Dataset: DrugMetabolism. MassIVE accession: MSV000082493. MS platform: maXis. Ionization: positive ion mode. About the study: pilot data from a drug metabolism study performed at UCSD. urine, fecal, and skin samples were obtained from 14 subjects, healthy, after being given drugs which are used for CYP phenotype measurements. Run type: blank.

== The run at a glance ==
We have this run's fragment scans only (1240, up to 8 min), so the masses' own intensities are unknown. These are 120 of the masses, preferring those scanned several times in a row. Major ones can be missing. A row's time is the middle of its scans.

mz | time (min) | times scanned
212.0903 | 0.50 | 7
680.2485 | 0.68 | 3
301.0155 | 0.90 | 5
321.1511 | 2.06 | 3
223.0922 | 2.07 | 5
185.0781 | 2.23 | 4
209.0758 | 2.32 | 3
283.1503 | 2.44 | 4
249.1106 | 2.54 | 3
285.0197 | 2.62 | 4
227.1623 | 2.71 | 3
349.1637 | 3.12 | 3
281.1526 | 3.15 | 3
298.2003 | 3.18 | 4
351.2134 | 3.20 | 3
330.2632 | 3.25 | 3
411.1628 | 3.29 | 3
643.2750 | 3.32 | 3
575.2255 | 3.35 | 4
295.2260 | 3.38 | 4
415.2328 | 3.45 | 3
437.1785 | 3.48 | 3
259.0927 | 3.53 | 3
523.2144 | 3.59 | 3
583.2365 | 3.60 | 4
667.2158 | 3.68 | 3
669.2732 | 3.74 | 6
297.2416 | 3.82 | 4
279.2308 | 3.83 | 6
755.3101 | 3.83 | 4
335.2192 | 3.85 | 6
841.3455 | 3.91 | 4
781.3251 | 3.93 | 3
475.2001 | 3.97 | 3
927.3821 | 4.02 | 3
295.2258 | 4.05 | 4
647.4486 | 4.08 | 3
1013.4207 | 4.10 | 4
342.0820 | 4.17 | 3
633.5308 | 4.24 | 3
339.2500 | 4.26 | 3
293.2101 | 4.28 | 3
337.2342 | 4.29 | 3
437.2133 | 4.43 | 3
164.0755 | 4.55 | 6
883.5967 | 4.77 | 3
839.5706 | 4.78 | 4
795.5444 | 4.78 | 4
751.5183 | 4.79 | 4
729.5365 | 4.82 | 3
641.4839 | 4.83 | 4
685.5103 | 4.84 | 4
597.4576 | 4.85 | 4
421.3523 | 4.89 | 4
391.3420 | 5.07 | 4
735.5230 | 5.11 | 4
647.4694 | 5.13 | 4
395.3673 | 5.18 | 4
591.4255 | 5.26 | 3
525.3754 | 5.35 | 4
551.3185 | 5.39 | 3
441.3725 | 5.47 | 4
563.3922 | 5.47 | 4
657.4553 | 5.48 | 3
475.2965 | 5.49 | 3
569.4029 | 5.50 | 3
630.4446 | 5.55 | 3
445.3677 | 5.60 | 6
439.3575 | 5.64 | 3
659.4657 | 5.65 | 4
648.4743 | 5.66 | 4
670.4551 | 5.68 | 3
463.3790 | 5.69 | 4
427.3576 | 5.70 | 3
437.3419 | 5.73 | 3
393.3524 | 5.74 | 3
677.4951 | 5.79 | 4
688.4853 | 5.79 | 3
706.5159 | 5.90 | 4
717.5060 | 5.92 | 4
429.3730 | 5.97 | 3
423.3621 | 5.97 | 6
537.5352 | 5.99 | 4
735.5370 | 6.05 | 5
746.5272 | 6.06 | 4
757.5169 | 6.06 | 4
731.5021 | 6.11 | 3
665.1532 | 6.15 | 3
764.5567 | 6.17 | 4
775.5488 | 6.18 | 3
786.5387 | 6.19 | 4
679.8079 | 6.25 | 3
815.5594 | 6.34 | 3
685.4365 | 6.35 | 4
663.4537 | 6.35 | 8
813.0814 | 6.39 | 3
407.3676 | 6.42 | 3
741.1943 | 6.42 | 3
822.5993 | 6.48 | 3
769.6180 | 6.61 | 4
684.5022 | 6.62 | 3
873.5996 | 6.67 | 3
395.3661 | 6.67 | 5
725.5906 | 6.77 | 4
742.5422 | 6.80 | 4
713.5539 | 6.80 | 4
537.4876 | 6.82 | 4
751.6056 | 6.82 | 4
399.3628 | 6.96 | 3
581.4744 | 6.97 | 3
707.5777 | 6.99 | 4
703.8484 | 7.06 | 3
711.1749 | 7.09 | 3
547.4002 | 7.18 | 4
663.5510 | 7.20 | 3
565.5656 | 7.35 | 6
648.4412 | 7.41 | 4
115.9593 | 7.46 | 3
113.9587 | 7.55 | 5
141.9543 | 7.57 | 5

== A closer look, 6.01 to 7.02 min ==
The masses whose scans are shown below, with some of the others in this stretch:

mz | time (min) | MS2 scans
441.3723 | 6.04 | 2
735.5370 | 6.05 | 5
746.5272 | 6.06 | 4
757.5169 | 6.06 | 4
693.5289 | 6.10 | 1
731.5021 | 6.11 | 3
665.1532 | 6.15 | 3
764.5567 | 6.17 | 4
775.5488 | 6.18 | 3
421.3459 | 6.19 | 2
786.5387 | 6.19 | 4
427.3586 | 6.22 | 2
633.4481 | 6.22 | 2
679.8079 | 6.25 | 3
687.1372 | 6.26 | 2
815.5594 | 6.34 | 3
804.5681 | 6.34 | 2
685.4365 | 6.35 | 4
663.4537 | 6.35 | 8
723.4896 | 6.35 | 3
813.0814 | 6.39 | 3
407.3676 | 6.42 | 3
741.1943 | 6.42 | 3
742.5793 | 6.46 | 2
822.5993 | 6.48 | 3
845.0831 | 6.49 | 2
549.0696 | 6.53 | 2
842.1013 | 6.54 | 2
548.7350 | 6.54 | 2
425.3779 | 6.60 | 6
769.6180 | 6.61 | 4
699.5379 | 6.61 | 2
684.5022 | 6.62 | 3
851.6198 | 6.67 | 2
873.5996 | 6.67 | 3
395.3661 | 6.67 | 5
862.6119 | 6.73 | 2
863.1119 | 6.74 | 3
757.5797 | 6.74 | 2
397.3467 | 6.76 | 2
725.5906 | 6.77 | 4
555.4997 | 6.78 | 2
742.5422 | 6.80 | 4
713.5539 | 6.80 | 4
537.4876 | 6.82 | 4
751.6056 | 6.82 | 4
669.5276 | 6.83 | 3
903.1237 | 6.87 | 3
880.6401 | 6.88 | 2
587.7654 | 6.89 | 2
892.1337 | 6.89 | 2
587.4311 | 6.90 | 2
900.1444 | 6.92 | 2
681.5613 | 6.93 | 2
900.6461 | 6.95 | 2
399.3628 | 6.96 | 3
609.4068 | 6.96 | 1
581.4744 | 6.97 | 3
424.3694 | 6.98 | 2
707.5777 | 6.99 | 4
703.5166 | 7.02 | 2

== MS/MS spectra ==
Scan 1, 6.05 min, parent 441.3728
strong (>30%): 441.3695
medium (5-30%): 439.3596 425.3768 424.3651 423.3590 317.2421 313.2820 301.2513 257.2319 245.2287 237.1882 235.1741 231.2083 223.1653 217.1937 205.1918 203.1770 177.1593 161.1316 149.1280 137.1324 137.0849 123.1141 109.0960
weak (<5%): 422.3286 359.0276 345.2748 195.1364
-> Ion formula probably C30H49O2+.

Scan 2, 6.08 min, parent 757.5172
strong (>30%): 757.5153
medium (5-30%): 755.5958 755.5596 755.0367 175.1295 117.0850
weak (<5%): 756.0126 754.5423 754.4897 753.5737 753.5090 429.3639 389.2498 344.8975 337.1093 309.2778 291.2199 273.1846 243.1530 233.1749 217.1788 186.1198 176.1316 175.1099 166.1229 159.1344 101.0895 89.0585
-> Low-mass fragments fit 89.0585 C4H9O2+. Commonly read as 89.0585 (polyethylene glycol unit), though other structures fit.

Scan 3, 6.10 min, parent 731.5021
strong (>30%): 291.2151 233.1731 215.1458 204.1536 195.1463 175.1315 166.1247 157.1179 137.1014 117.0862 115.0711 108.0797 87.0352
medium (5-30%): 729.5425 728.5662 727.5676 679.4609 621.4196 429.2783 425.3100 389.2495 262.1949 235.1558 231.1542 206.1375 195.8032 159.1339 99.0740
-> Ion formula probably C41H73NaO7P+. This ion alone may not settle the call. Much of the strong signal is not assigned to this ion.

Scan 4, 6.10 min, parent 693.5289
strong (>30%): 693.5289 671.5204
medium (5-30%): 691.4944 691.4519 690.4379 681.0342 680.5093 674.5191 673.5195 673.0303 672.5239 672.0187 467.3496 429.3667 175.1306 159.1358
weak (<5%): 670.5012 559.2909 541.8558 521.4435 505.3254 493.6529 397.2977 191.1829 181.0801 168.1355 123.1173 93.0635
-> Neutral losses: HF to 673.5195. Low-mass fragments fit 123.1173 C9H15+.

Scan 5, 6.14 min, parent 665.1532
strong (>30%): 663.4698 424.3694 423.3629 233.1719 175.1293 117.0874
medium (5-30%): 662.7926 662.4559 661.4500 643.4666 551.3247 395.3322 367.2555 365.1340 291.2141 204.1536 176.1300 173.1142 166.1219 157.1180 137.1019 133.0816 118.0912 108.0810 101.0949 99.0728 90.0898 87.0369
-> Low-mass fragments fit 108.0810 C7H10N+, 90.0898 C4H12NO+.

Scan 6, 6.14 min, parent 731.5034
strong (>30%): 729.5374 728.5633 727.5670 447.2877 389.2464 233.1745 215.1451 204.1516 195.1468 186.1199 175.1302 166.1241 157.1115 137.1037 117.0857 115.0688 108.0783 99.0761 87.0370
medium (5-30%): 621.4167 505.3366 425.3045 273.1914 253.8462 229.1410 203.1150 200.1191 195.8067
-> Ion formula probably C41H73NaO7P+. This ion alone may not settle the call. Much of the strong signal is not assigned to this ion.

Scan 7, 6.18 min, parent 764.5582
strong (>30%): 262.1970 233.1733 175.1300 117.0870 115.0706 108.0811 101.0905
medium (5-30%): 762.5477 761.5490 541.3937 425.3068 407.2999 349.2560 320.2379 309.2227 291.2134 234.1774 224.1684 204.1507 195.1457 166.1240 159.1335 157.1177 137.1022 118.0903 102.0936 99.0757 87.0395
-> Ion formula probably C42H79NNaO9+. This ion alone may not settle the call. Much of the strong signal is not assigned to this ion.

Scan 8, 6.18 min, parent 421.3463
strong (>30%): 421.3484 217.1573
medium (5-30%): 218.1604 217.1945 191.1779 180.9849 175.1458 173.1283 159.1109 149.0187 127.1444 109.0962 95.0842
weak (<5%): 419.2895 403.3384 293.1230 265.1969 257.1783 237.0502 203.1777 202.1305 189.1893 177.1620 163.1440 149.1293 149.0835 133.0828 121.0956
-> Ion formula probably C30H45O+. (p = 0.60).
Assigned peaks:
- 95.0842 C7H11+
- 175.1458 C13H19+
- 177.1620 C13H21+
- 191.1779 C14H23+
- 203.1777 C15H23+
- 217.1573 C15H21O+
- 217.1945 C16H25+
- 403.3384 C30H43+
- 421.3484 precursor

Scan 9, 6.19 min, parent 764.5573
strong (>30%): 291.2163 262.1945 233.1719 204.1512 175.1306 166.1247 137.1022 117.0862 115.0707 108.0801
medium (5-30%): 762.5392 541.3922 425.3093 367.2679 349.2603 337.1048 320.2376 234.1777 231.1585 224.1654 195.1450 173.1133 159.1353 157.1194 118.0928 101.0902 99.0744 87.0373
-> A weak lead: HexCer 36:2;O3, C42H79NO9, [M+Na]+. This ion alone may not settle the call. (p = 0.55).
Assigned peaks:
- 108.0801 C7H10N+
- 175.1306 C9H19O3+
- 224.1654 C13H22NO2+
- 231.1585 C12H23O4+
- 233.1719 C12H25O4+
- 291.2163 C15H31O5+
- 320.2376 C23H30N+
- 367.2679 C18H39O7+
- 425.3093 C21H45O8+

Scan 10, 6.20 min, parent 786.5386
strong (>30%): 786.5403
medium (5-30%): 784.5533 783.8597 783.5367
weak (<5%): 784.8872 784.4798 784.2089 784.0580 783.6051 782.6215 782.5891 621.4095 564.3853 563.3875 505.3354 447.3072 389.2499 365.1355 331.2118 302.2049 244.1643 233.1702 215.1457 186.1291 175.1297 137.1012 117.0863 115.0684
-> Elutes with scan 9, and together they fit one molecule, C42H79NO9, as [M+Na]+ there and [M+2Na-H]+ here. Going by this scan only: Ion formula probably C46H77NO7P+. This ion alone may not settle the call.

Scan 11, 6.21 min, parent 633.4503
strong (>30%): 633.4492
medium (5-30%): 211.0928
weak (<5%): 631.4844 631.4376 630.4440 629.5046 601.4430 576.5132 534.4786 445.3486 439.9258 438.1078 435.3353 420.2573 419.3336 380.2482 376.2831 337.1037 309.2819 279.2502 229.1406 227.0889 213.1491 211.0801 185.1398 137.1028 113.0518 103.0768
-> Ion formula probably C39H62NaO5+. This ion alone may not settle the call.

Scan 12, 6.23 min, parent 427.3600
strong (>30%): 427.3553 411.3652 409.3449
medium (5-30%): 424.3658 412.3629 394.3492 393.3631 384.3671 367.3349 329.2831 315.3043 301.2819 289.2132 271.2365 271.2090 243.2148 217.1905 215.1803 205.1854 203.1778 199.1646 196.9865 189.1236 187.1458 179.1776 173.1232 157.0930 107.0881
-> The ion is C29H47O2+. A better scan would help confirm this.

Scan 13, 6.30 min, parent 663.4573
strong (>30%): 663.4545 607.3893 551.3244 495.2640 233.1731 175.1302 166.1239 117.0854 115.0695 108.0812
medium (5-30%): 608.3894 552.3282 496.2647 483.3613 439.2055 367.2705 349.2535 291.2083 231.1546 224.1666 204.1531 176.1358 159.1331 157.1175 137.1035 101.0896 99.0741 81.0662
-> The ion is C42H64O4P+. A better scan would help confirm this. Much of the strong signal is not assigned to this ion.

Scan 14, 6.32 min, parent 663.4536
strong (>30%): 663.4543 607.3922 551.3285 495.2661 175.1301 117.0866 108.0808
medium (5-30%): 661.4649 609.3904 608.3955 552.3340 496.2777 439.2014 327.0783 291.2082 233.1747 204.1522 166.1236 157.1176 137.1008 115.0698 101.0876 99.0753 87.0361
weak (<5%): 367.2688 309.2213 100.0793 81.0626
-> The ion is C42H64O4P+. A better scan would help confirm this.

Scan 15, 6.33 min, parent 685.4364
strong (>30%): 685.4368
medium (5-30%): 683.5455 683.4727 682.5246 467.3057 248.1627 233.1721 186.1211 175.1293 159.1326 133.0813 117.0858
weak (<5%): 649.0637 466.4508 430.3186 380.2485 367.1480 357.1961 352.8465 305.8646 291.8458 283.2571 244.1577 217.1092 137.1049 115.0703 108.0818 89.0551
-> The ion is C42H63NaO4P+. This ion alone may not settle the call.

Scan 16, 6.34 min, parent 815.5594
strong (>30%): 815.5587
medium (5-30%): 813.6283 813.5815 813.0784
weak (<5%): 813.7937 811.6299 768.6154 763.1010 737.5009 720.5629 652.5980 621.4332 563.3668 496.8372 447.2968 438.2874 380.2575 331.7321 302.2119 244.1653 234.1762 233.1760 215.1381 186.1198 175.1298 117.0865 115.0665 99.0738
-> Ion formula probably C46H81NaO8P+. This ion alone may not settle the call.

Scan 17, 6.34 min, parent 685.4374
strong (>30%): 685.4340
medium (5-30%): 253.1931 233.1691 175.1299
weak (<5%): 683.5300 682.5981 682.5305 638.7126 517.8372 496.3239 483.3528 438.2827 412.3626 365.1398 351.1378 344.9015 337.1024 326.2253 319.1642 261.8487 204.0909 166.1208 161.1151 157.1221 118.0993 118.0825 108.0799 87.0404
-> The ion is C42H63NaO4P+. This ion alone may not settle the call.

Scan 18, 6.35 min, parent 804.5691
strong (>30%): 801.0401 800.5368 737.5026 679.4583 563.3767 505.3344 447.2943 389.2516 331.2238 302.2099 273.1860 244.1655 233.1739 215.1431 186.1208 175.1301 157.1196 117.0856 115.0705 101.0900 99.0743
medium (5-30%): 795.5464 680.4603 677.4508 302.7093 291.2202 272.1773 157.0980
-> Ion formula probably C45H79N3O7P+. This ion alone may not settle the call. (p = 0.53).
Assigned peaks:
- 157.0980 C7H13N2O2+
- 215.1431 C15H19O+
- 233.1739 C12H25O4+
- 244.1655 C11H22N3O3+
- 273.1860 C18H25O2+
- 302.2099 C19H28NO2+
- 447.2943 C22H44N2O5P+
- 505.3344 C25H50N2O6P+
- 563.3767 C28H56N2O7P+
- 677.4508 C39H66O7P+
- 680.4603 C38H67NO7P+
- 737.5026 C44H70N2O5P+

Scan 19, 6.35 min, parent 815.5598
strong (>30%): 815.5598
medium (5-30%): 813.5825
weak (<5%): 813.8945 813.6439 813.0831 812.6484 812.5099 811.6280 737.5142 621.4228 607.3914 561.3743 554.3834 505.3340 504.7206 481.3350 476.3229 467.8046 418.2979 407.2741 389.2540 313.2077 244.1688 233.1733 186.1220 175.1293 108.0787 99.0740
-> Ion formula probably C46H81NaO8P+. This ion alone may not settle the call.

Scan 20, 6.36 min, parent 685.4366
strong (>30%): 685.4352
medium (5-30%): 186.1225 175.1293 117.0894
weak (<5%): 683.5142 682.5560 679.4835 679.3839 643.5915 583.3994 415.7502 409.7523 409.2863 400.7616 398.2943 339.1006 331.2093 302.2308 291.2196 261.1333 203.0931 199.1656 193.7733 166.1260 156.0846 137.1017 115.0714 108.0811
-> The ion is C42H63NaO4P+. This ion alone may not settle the call.

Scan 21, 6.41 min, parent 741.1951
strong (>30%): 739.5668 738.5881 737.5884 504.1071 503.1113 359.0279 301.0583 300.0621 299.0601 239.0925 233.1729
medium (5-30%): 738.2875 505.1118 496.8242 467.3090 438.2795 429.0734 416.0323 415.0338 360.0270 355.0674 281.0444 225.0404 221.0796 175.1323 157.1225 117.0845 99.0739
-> Likely siloxane background ion. A better scan would help confirm this. (p = 0.93)

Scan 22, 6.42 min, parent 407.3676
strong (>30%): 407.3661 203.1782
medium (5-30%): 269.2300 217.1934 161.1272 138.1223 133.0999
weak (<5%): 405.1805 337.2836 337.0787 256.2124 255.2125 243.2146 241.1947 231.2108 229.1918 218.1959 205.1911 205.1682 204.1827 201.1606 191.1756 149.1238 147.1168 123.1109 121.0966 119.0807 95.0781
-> Ion formula probably C30H47+. (p = 0.83).
Assigned peaks:
- 133.0999 C10H13+
- 147.1168 C11H15+
- 203.1782 C15H23+
- 217.1934 C16H25+
- 229.1918 C17H25+
- 231.2108 C17H27+
- 241.1947 C18H25+
- 407.3661 precursor

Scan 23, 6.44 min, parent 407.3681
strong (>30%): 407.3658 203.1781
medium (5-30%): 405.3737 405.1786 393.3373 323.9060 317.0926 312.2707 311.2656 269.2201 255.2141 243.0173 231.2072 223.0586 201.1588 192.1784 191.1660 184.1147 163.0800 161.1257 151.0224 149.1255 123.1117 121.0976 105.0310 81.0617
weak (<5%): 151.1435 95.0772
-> Ion formula probably C30H47+. A better scan would help confirm this.

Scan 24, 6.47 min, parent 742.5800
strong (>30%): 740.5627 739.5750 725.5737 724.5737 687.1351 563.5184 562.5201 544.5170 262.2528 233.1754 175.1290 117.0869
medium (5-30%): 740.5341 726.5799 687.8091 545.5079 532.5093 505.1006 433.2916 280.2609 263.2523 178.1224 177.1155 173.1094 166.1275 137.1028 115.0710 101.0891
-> A weak lead: HexCer 36:2;O3, C42H79NO9, [M+H]+. A better scan would help confirm this. (p = 0.69).
Assigned peaks:
- 178.1224 C11H16NO+
- 233.1754 C12H25O4+
- 262.2528 C18H32N+
- 280.2609 C18H34NO+
- 532.5093 C35H66NO2+
- 562.5201 C36H68NO3+
- 563.5184 C40H67O+
- 724.5737 C42H78NO8+

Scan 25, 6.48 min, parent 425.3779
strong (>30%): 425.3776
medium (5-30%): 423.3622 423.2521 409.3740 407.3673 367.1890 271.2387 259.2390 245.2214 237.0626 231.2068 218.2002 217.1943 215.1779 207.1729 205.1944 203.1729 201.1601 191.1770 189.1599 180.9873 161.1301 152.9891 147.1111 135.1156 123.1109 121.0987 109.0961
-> The ion is C30H49O+.

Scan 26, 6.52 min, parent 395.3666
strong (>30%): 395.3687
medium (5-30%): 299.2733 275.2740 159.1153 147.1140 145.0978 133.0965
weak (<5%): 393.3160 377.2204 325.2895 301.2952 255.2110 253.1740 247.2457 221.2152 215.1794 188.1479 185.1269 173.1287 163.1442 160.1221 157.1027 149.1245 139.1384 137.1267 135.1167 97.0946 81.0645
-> Ion formula probably C29H47+. A better scan would help confirm this.

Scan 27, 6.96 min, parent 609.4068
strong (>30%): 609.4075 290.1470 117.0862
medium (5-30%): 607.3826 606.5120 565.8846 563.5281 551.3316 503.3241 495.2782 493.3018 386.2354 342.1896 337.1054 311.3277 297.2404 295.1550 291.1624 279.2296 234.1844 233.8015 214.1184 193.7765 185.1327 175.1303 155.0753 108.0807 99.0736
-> Low-mass fragments fit 108.0807 C7H10N+.

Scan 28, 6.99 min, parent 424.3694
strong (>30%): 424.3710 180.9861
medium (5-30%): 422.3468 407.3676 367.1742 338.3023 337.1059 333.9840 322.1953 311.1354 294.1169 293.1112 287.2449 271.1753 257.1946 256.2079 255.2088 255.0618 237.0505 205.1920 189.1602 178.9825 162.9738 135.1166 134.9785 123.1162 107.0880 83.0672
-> Low-mass fragments fit 135.1166 C10H15+.

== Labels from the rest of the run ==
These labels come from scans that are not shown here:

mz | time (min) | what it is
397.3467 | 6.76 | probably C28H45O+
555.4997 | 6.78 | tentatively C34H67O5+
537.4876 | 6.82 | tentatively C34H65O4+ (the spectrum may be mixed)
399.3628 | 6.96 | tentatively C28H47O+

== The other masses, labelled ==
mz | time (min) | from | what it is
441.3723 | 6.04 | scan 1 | tentatively C30H49O2+
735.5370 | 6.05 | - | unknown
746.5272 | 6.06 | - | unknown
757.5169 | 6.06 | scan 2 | unknown
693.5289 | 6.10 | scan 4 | unknown
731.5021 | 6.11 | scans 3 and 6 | tentatively C41H73NaO7P+ (the spectrum may be mixed)
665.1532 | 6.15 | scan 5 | unknown
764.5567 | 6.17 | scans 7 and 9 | tentatively HexCer 36:2;O3, C42H79NO9 [M+Na]+
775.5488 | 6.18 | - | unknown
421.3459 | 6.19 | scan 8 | tentatively C30H45O+
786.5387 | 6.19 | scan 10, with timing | tentatively C46H77NO7P+, though it may just be [M+2Na-H]+ of the molecule that gives 764.5567 (tentatively HexCer 36:2;O3)
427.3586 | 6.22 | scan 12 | probably C29H47O2+
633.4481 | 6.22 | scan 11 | tentatively C39H62NaO5+
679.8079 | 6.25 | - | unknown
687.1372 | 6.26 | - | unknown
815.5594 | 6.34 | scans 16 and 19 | tentatively C46H81NaO8P+
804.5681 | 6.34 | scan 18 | tentatively C45H79N3O7P+
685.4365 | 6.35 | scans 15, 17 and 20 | probably C42H63NaO4P+
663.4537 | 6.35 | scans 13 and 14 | probably C42H64O4P+ (the spectrum may be mixed)
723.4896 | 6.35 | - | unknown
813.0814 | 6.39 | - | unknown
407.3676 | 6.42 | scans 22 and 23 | tentatively C30H47+
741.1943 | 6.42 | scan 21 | probably a siloxane background ion
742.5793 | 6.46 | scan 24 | tentatively HexCer 36:2;O3, C42H79NO9 [M+H]+
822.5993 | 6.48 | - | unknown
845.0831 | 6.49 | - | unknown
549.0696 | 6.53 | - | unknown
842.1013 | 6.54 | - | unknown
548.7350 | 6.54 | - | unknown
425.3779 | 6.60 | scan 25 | probably C30H49O+
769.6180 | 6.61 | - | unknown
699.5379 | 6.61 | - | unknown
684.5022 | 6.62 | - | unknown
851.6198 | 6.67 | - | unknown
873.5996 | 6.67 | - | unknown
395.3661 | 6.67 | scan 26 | tentatively C29H47+
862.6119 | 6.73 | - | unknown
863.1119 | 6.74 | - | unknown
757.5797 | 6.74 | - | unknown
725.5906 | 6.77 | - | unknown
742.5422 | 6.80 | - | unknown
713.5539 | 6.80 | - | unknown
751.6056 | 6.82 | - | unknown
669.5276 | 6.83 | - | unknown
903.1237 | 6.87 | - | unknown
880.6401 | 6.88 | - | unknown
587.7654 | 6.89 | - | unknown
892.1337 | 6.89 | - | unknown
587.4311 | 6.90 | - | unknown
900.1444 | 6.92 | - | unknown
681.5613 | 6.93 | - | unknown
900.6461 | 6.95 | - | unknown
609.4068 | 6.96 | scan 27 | unknown
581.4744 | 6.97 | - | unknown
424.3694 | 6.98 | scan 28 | unknown
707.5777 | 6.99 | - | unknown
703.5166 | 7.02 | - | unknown